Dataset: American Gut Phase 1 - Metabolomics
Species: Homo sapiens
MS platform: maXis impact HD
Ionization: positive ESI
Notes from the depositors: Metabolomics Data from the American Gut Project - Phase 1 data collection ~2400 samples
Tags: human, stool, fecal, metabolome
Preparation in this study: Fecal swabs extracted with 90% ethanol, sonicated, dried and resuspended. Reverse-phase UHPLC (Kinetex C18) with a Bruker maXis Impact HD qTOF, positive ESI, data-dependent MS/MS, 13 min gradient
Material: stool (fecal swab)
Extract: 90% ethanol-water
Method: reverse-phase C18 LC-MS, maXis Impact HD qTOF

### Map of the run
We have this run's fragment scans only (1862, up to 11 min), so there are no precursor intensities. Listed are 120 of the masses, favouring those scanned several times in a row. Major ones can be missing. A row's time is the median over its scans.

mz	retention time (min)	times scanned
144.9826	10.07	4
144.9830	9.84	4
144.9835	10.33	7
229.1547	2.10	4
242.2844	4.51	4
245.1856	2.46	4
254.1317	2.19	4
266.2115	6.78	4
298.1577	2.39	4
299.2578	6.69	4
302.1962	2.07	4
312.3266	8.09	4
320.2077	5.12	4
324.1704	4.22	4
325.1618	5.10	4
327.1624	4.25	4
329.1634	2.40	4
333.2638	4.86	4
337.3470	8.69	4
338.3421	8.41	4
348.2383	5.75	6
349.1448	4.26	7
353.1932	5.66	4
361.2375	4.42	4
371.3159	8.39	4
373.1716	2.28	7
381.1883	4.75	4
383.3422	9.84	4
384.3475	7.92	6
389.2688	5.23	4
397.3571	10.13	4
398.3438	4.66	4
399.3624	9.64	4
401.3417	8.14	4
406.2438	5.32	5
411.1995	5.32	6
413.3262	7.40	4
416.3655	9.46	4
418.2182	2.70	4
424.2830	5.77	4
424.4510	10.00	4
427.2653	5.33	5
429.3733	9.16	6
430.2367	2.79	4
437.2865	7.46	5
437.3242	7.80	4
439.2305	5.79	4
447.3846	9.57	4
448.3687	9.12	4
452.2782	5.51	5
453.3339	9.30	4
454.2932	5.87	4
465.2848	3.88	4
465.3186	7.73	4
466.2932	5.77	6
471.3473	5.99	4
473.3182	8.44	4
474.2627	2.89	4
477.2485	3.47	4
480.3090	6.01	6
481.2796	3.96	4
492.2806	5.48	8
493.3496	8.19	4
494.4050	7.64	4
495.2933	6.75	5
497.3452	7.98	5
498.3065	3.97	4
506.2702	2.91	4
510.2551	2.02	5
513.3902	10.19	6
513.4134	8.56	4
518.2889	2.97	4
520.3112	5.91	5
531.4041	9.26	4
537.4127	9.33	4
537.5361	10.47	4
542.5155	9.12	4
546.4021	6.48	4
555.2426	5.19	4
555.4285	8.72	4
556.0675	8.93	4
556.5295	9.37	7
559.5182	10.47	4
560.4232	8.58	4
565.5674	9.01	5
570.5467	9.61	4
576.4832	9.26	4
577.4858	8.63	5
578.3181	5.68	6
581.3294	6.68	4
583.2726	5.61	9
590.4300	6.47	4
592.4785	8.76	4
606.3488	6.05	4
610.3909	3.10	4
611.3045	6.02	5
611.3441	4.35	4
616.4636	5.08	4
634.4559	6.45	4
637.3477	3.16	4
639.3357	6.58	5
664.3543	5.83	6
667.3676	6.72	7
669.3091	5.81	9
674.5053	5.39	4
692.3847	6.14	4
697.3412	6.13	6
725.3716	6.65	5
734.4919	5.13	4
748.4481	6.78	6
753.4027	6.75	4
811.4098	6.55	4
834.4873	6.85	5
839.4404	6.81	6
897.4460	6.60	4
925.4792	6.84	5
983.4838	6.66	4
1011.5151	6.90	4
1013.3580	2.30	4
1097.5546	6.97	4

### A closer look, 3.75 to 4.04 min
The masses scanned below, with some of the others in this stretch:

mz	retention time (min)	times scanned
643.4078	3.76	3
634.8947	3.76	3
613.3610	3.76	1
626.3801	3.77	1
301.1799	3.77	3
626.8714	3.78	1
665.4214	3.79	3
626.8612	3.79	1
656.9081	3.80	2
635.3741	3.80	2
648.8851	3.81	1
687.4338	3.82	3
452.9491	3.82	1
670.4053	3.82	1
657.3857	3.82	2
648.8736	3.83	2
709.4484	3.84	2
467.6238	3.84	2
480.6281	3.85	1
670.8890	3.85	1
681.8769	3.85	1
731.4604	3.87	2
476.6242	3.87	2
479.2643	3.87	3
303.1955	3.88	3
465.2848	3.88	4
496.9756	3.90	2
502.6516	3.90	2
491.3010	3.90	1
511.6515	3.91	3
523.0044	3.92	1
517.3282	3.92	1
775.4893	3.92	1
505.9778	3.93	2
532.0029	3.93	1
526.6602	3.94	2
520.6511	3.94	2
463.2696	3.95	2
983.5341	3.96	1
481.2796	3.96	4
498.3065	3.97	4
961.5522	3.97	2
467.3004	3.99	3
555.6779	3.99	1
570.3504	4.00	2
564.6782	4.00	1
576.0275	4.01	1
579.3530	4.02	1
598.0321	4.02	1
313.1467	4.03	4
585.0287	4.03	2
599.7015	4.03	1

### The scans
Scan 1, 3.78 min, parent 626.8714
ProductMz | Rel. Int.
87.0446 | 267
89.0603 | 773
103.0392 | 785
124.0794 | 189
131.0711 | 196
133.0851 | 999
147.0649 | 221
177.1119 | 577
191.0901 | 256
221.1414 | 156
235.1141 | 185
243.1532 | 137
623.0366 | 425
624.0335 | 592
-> Low-mass fragments fit 103.0392 C4H7O3+, 89.0603 C4H9O2+, 87.0446 C4H7O2+. Possible markers: 89.0603 (polyethylene glycol unit).

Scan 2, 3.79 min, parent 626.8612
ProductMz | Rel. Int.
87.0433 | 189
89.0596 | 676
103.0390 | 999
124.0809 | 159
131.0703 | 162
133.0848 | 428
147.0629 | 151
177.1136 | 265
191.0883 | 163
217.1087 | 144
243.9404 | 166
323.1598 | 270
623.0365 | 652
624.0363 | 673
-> Low-mass fragments fit 131.0703 C6H11O3+, 103.0390 C4H7O3+, 89.0596 C4H9O2+, 87.0433 C4H7O2+. Possible markers: 89.0596 (polyethylene glycol unit).

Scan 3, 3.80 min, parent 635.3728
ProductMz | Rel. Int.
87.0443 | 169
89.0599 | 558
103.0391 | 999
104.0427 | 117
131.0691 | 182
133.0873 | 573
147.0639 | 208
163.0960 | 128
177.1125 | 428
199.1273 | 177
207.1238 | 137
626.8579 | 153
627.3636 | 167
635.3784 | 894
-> Low-mass fragments fit 103.0391 C4H7O3+, 89.0599 C4H9O2+, 87.0443 C4H7O2+. Possible markers: 89.0599 (polyethylene glycol unit).

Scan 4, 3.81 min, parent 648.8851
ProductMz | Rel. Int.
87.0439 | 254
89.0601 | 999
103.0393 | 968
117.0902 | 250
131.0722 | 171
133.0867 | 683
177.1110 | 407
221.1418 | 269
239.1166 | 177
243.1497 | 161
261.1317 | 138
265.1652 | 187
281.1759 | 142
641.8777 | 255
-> Low-mass fragments fit 103.0393 C4H7O3+, 89.0601 C4H9O2+, 87.0439 C4H7O2+. Possible markers: 89.0601 (polyethylene glycol unit).

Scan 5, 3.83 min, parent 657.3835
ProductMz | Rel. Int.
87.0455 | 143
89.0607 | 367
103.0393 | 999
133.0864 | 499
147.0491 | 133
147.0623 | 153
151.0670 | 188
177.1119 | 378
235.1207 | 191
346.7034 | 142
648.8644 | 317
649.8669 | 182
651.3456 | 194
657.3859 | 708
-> Low-mass fragments fit 103.0393 C4H7O3+.

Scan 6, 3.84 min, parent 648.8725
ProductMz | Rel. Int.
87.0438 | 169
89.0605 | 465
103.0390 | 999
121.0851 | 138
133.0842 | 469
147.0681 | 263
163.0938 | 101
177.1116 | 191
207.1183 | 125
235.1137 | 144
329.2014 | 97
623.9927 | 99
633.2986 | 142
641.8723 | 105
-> Low-mass fragments fit 121.0851 C5H13O3+, 103.0390 C4H7O3+, 89.0605 C4H9O2+, 87.0438 C4H7O2+. Possible markers: 89.0605 (polyethylene glycol unit).

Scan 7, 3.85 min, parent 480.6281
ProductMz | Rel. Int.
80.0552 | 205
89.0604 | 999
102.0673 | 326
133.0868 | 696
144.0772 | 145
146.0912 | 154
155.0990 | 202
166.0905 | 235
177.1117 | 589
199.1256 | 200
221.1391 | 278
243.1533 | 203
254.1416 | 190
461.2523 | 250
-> Low-mass fragments fit 146.0912 C5H12N3O2+, 89.0604 C4H9O2+. Possible markers: 89.0604 (polyethylene glycol unit).

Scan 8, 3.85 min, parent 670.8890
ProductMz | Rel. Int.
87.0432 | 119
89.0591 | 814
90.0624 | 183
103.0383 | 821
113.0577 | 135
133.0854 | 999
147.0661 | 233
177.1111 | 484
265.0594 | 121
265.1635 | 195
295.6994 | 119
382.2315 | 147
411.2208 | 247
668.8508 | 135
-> Low-mass fragments fit 103.0383 C4H7O3+, 89.0591 C4H9O2+, 87.0432 C4H7O2+. Possible markers: 89.0591 (polyethylene glycol unit).

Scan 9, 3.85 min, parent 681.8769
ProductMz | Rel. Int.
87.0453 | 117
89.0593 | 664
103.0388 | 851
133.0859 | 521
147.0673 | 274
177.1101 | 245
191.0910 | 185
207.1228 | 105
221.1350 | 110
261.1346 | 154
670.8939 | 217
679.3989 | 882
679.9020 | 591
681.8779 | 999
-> Low-mass fragments fit 103.0388 C4H7O3+, 89.0593 C4H9O2+. Possible markers: 89.0593 (polyethylene glycol unit).

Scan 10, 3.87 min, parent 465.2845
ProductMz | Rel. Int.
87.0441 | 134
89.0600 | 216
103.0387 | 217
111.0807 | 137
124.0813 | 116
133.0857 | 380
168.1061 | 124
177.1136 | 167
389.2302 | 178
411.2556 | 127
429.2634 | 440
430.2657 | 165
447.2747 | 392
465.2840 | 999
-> Tentative composition C26H41O7+.
Peaks: 465.2840 C26H41O7+ precursor; 447.2747 C26H39O6+ (loss of H2O); 429.2634 C26H37O5+ (loss of 2 H2O); 389.2302 C23H33O5+ (loss of C3H8O2); 111.0807 C7H11O+; 103.0387 C4H7O3+; 87.0441 C4H7O2+

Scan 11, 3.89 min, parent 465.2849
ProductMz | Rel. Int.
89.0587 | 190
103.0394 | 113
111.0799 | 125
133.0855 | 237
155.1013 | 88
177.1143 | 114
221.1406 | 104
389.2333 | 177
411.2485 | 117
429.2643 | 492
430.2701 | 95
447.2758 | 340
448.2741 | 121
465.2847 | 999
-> Tentative composition C26H41O7+.
Peaks: 465.2847 C26H41O7+ precursor; 447.2758 C26H39O6+ (loss of H2O); 429.2643 C26H37O5+ (loss of 2 H2O); 389.2333 C23H33O5+ (loss of C3H8O2); 111.0799 C7H11O+; 103.0394 C4H7O3+

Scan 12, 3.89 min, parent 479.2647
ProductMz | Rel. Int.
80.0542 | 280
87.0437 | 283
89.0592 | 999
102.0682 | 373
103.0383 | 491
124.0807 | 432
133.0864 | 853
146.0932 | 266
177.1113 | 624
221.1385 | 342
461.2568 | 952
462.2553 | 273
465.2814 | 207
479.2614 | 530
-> Tentative composition C26H39O8+.
Peaks: 479.2614 C26H39O8+ precursor; 221.1385 C10H21O5+; 177.1113 C8H17O4+; 103.0383 C4H7O3+; 89.0592 C4H9O2+; 87.0437 C4H7O2+

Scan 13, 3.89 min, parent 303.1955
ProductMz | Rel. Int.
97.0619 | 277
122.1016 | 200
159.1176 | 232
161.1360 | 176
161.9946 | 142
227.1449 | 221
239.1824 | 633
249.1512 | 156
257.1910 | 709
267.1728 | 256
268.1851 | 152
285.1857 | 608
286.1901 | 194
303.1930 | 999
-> Tentative composition C19H27O3+.

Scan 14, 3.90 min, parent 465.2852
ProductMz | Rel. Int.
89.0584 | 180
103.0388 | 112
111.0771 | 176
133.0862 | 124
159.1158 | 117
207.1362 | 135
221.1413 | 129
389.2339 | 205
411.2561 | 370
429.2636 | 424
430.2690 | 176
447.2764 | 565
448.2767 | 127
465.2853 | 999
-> Ion formula C26H41O7+; adduct and structure open.

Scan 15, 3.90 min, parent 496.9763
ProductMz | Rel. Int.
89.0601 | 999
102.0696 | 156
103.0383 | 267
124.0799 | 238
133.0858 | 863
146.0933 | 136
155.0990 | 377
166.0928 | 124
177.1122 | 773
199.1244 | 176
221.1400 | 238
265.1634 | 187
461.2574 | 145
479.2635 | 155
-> Low-mass fragments fit 103.0383 C4H7O3+, 89.0601 C4H9O2+. Possible markers: 89.0601 (polyethylene glycol unit).

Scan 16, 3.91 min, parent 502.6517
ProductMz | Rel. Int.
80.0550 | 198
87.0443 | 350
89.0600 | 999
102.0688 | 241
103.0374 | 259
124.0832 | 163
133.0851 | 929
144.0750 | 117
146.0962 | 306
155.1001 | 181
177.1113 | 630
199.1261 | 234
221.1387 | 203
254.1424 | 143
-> Low-mass fragments fit 146.0962 C10H12N+, 89.0600 C4H9O2+, 87.0443 C4H7O2+. Possible markers: 89.0600 (polyethylene glycol unit).

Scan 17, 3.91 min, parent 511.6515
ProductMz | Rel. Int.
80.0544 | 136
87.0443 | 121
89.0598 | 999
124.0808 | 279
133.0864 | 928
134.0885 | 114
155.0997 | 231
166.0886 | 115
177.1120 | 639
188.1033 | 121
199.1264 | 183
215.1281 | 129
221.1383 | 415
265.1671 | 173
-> Low-mass fragments fit 89.0598 C4H9O2+, 87.0443 C4H7O2+. Possible markers: 89.0598 (polyethylene glycol unit).

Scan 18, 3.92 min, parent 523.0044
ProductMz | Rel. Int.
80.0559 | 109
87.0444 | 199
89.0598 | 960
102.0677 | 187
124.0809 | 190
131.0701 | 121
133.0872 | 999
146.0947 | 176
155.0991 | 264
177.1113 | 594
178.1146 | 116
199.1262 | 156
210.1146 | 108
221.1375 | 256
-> Low-mass fragments fit 89.0598 C4H9O2+, 87.0444 C4H7O2+. Possible markers: 89.0598 (polyethylene glycol unit).

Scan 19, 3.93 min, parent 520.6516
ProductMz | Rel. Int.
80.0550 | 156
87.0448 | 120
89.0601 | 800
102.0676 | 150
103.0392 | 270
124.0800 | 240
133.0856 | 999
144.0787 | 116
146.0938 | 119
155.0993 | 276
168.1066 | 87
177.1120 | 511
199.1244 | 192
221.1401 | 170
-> Low-mass fragments fit 103.0392 C4H7O3+, 89.0601 C4H9O2+, 87.0448 C4H7O2+. Possible markers: 89.0601 (polyethylene glycol unit).

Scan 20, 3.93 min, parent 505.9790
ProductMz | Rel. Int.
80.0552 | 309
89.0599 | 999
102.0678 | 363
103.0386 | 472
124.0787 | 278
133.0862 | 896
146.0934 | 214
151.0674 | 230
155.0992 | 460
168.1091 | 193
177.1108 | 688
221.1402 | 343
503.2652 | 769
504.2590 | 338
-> Low-mass fragments fit 103.0386 C4H7O3+, 89.0599 C4H9O2+. Possible markers: 89.0599 (polyethylene glycol unit).

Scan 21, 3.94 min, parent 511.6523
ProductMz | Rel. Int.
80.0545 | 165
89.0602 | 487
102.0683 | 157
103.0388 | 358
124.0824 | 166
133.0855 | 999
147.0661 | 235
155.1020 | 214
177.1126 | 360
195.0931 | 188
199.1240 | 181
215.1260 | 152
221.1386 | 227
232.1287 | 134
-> Low-mass fragments fit 103.0388 C4H7O3+, 89.0602 C4H9O2+. Possible markers: 89.0602 (polyethylene glycol unit).

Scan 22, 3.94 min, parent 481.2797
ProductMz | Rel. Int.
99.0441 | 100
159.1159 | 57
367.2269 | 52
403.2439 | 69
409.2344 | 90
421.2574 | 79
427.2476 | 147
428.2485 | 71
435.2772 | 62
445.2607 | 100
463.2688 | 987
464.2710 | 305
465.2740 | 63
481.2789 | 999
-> Ion C26H41O8+, likely [M+H]+ of C26H40O8; structure open.
Peaks: 481.2789 C26H41O8+ precursor; 463.2688 C26H39O7+ (loss of H2O); 427.2476 C26H35O5+ (loss of 3 H2O); 421.2574 C24H37O6+ (loss of C2H4O2); 409.2344 C26H33O4+; 367.2269 C24H31O3+; 159.1159 C12H15+; 99.0441 C5H7O2+

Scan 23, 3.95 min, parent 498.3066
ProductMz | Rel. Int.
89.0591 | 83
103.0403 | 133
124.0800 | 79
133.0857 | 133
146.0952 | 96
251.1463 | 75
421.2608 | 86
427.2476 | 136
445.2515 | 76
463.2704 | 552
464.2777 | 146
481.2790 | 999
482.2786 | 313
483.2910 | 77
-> Elutes with scan 22, and the two masses fit one molecule, C26H40O8, as [M+H]+ there and [M+NH4]+ here. The ion is then C26H44NO8+.
Peaks: 481.2790 C26H41O8+ (loss of NH3); 464.2777 C26H40O7+•; 463.2704 C26H39O7+ (loss of H2O + NH3); 427.2476 C26H35O5+; 89.0591 C4H9O2+

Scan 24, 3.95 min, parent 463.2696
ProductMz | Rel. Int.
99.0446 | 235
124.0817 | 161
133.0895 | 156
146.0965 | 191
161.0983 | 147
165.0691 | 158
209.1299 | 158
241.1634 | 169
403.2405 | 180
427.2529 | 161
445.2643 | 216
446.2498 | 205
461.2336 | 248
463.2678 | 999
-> Ion formula C26H39O7+; adduct and structure open.

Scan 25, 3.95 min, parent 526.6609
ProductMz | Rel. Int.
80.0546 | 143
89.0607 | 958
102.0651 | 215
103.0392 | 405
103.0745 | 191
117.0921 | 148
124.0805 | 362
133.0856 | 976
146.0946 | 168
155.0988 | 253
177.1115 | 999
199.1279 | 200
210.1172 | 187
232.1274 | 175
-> Low-mass fragments fit 103.0392 C4H7O3+, 102.0651 C3H8N3O+.

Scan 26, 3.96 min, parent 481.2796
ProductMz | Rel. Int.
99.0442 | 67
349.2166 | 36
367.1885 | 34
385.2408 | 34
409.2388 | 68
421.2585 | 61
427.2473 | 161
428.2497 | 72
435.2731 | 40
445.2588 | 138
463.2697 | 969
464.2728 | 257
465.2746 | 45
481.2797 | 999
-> Ion C26H41O8+, likely [M+H]+ of C26H40O8; structure open.
Peaks: 481.2797 C26H41O8+ precursor; 463.2697 C26H39O7+ (loss of H2O); 445.2588 C26H37O6+ (loss of 2 H2O); 435.2731 C25H39O6+ (loss of CH2O2); 427.2473 C26H35O5+ (loss of 3 H2O); 421.2585 C24H37O6+ (loss of C2H4O2); 409.2388 C26H33O4+; 99.0442 C5H7O2+

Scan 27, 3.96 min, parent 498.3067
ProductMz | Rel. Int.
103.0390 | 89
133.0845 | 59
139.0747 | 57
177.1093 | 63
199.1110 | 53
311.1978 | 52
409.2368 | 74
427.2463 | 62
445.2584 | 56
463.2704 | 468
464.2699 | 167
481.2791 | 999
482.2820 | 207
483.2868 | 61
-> Comes out with scan 22, and together they fit one molecule, C26H40O8, as [M+H]+ there and [M+NH4]+ here. That would make the ion C26H44NO8+.
Peaks: 481.2791 C26H41O8+ (loss of NH3); 463.2704 C26H39O7+ (loss of H2O + NH3); 445.2584 C26H37O6+ (loss of 2 H2O + NH3); 427.2463 C26H35O5+; 409.2368 C26H33O4+; 199.1110 C14H15O+; 139.0747 C8H11O2+; 103.0390 C4H7O3+

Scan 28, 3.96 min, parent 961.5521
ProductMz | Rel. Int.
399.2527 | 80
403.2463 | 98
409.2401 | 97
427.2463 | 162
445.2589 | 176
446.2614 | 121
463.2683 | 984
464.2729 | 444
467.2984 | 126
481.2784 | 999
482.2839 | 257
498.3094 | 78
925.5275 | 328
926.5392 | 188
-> Appears at about the same time as scan 22, and the two masses fit one molecule, C26H40O8, as [M+H]+ there and [2M+H]+ here. The ion is then C52H81O16+.
Peaks: 926.5392 C52H78O14+•; 925.5275 C52H77O14+ (loss of 2 H2O); 481.2784 C26H41O8+; 467.2984 C26H43O7+; 463.2683 C26H39O7+; 446.2614 C33H34O+•; 445.2589 C26H37O6+; 427.2463 C26H35O5+; 409.2401 C19H37O9+; 403.2463 C24H35O5+; 399.2527 C25H35O4+

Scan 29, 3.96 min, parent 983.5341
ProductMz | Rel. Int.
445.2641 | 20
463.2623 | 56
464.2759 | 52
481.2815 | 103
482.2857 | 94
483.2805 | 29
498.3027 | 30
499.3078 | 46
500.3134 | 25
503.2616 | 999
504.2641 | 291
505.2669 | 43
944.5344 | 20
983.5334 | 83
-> Appears at about the same time as scan 22, and the two masses fit one molecule, C26H40O8, as [M+H]+ there and [2M+Na]+ here. That would make the ion C52H80NaO16+.
Peaks: 983.5334 C52H80NaO16+ precursor; 499.3078 C23H47O11+; 481.2815 C26H41O8+

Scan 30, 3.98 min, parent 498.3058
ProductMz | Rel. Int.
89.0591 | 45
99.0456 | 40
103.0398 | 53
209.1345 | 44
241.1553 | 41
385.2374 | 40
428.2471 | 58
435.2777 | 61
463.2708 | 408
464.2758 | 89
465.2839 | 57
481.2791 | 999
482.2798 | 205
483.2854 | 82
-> Elutes with scan 22, and together they fit one molecule, C26H40O8, as [M+H]+ there and [M+NH4]+ here. The ion is then C26H44NO8+.
Peaks: 481.2791 C26H41O8+ (loss of NH3); 463.2708 C26H39O7+ (loss of H2O + NH3); 103.0398 C4H7O3+; 89.0591 C4H9O2+

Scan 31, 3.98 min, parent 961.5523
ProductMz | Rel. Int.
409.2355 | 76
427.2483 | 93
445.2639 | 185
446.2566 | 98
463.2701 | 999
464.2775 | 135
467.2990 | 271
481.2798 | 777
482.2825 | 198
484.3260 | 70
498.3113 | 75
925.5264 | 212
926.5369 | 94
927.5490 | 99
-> Comes out with scan 22, and the two masses fit one molecule, C26H40O8, as [M+H]+ there and [2M+H]+ here. The ion is then C52H81O16+.
Peaks: 925.5264 C52H77O14+ (loss of 2 H2O); 481.2798 C26H41O8+; 467.2990 C26H43O7+; 464.2775 C26H40O7+•; 463.2701 C26H39O7+; 445.2639 C19H41O11+; 427.2483 C26H35O5+; 409.2355 C26H33O4+

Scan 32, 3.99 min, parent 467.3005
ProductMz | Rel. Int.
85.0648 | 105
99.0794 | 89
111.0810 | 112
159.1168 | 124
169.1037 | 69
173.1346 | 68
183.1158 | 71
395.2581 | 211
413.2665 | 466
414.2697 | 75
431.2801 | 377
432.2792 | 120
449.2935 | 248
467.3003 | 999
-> Ion C26H43O7+, likely [M+H]+ of C26H42O7; structure open. Class: Steroids and steroid derivatives.
Peaks: 467.3003 C26H43O7+ precursor; 431.2801 C26H39O5+ (loss of 2 H2O); 413.2665 C26H37O4+ (loss of 3 H2O); 395.2581 C26H35O3+; 183.1158 C14H15+; 159.1168 C12H15+; 111.0810 C7H11O+; 99.0794 C6H11O+; 85.0648 C5H9O+

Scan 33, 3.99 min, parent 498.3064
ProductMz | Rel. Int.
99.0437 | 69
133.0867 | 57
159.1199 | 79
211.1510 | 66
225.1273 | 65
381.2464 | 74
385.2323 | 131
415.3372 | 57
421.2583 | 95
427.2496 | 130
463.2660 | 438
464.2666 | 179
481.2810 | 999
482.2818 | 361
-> Elutes with scan 22, and together they fit one molecule, C26H40O8, as [M+H]+ there and [M+NH4]+ here. The ion is then C26H44NO8+.
Peaks: 481.2810 C26H41O8+ (loss of NH3); 463.2660 C26H39O7+ (loss of H2O + NH3); 427.2496 C26H35O5+; 421.2583 C24H37O6+ (loss of C2H7NO2); 381.2464 C18H37O8+ (loss of C8H7N); 225.1273 C16H17O+; 99.0437 C5H7O2+

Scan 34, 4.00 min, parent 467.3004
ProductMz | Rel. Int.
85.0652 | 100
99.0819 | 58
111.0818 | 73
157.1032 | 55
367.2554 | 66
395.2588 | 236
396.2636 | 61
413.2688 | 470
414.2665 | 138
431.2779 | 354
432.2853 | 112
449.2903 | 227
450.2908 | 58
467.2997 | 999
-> Ion C26H43O7+, likely [M+H]+ of C26H42O7; structure open. Class: Steroids and steroid derivatives.
Peaks: 467.2997 C26H43O7+ precursor; 449.2903 C26H41O6+ (loss of H2O); 432.2853 C26H40O5+•; 431.2779 C26H39O5+ (loss of 2 H2O); 413.2688 C26H37O4+ (loss of 3 H2O); 395.2588 C26H35O3+; 85.0652 C5H9O+

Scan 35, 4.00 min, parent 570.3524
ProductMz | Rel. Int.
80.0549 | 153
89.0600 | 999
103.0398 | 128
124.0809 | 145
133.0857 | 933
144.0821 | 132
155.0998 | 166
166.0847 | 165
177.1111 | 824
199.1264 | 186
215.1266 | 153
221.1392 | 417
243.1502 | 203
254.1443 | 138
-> Low-mass fragments fit 103.0398 C4H7O3+, 89.0600 C4H9O2+. Possible markers: 89.0600 (polyethylene glycol unit).

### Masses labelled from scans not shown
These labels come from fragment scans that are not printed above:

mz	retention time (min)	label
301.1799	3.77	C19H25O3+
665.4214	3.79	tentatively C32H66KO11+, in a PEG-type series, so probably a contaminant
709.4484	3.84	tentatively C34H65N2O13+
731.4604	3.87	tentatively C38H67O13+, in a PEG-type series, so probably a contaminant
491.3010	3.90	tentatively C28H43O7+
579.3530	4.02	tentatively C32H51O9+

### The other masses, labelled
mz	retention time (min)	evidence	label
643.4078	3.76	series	probably an ethoxylated polymer, in a series with steps of C2H4O
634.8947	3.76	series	probably an ethoxylated polymer, in a series with steps of C2H4O
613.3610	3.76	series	probably an ethoxylated polymer, in a series with steps of C2H4O
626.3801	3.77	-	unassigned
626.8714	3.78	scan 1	unassigned
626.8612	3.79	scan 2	unassigned
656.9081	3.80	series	probably an ethoxylated polymer, in a series with steps of C2H4O
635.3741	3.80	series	probably an ethoxylated polymer, in a series with steps of C2H4O
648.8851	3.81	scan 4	unassigned
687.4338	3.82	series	probably an ethoxylated polymer, in a series with steps of C2H4O
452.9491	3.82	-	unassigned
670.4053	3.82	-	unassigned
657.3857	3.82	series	probably an ethoxylated polymer, in a series with steps of C2H4O
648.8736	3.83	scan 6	unassigned
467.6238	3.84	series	probably an ethoxylated polymer, in a series with steps of C2H4O
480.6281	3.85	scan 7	unassigned
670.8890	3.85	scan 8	unassigned
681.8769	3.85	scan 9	unassigned
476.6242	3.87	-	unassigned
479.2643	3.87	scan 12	tentatively C26H39O8+
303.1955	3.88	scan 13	tentatively C19H27O3+
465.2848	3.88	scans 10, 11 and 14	tentatively C26H41O7+
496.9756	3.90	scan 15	unassigned
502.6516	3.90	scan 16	unassigned
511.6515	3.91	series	probably an ethoxylated polymer, in a series with steps of C2H4O
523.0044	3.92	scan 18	unassigned
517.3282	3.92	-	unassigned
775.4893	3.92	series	probably an ethoxylated polymer, in a series with steps of C2H4O
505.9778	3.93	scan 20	unassigned
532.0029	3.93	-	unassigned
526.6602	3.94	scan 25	unassigned
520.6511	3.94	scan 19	unassigned
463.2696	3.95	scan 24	probably C26H39O7+
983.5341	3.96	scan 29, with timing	probably [2M+Na]+ of the molecule that gives 481.2796 (C26H40O8)
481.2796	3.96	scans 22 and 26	probably C26H40O8 [M+H]+
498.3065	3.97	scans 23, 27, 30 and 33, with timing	probably [M+NH4]+ of the molecule that gives 481.2796 (C26H40O8)
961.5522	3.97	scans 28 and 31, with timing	probably [2M+H]+ of the molecule that gives 481.2796 (C26H40O8)
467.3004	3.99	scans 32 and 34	probably C26H42O7 [M+H]+
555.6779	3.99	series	probably an ethoxylated polymer, in a series with steps of C2H4O
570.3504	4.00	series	probably an ethoxylated polymer, in a series with steps of C2H4O
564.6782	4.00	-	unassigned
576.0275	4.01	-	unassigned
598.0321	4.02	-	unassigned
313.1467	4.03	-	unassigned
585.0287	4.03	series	probably an ethoxylated polymer, in a series with steps of C2H4O
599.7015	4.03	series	probably an ethoxylated polymer, in a series with steps of C2H4O

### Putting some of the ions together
- At 3.96 min, 4 masses probably come from one molecule, C26H40O8: 481.2796 [M+H]+, 498.3065 [M+NH4]+, 961.5522 [2M+H]+ and 983.5341 [2M+Na]+.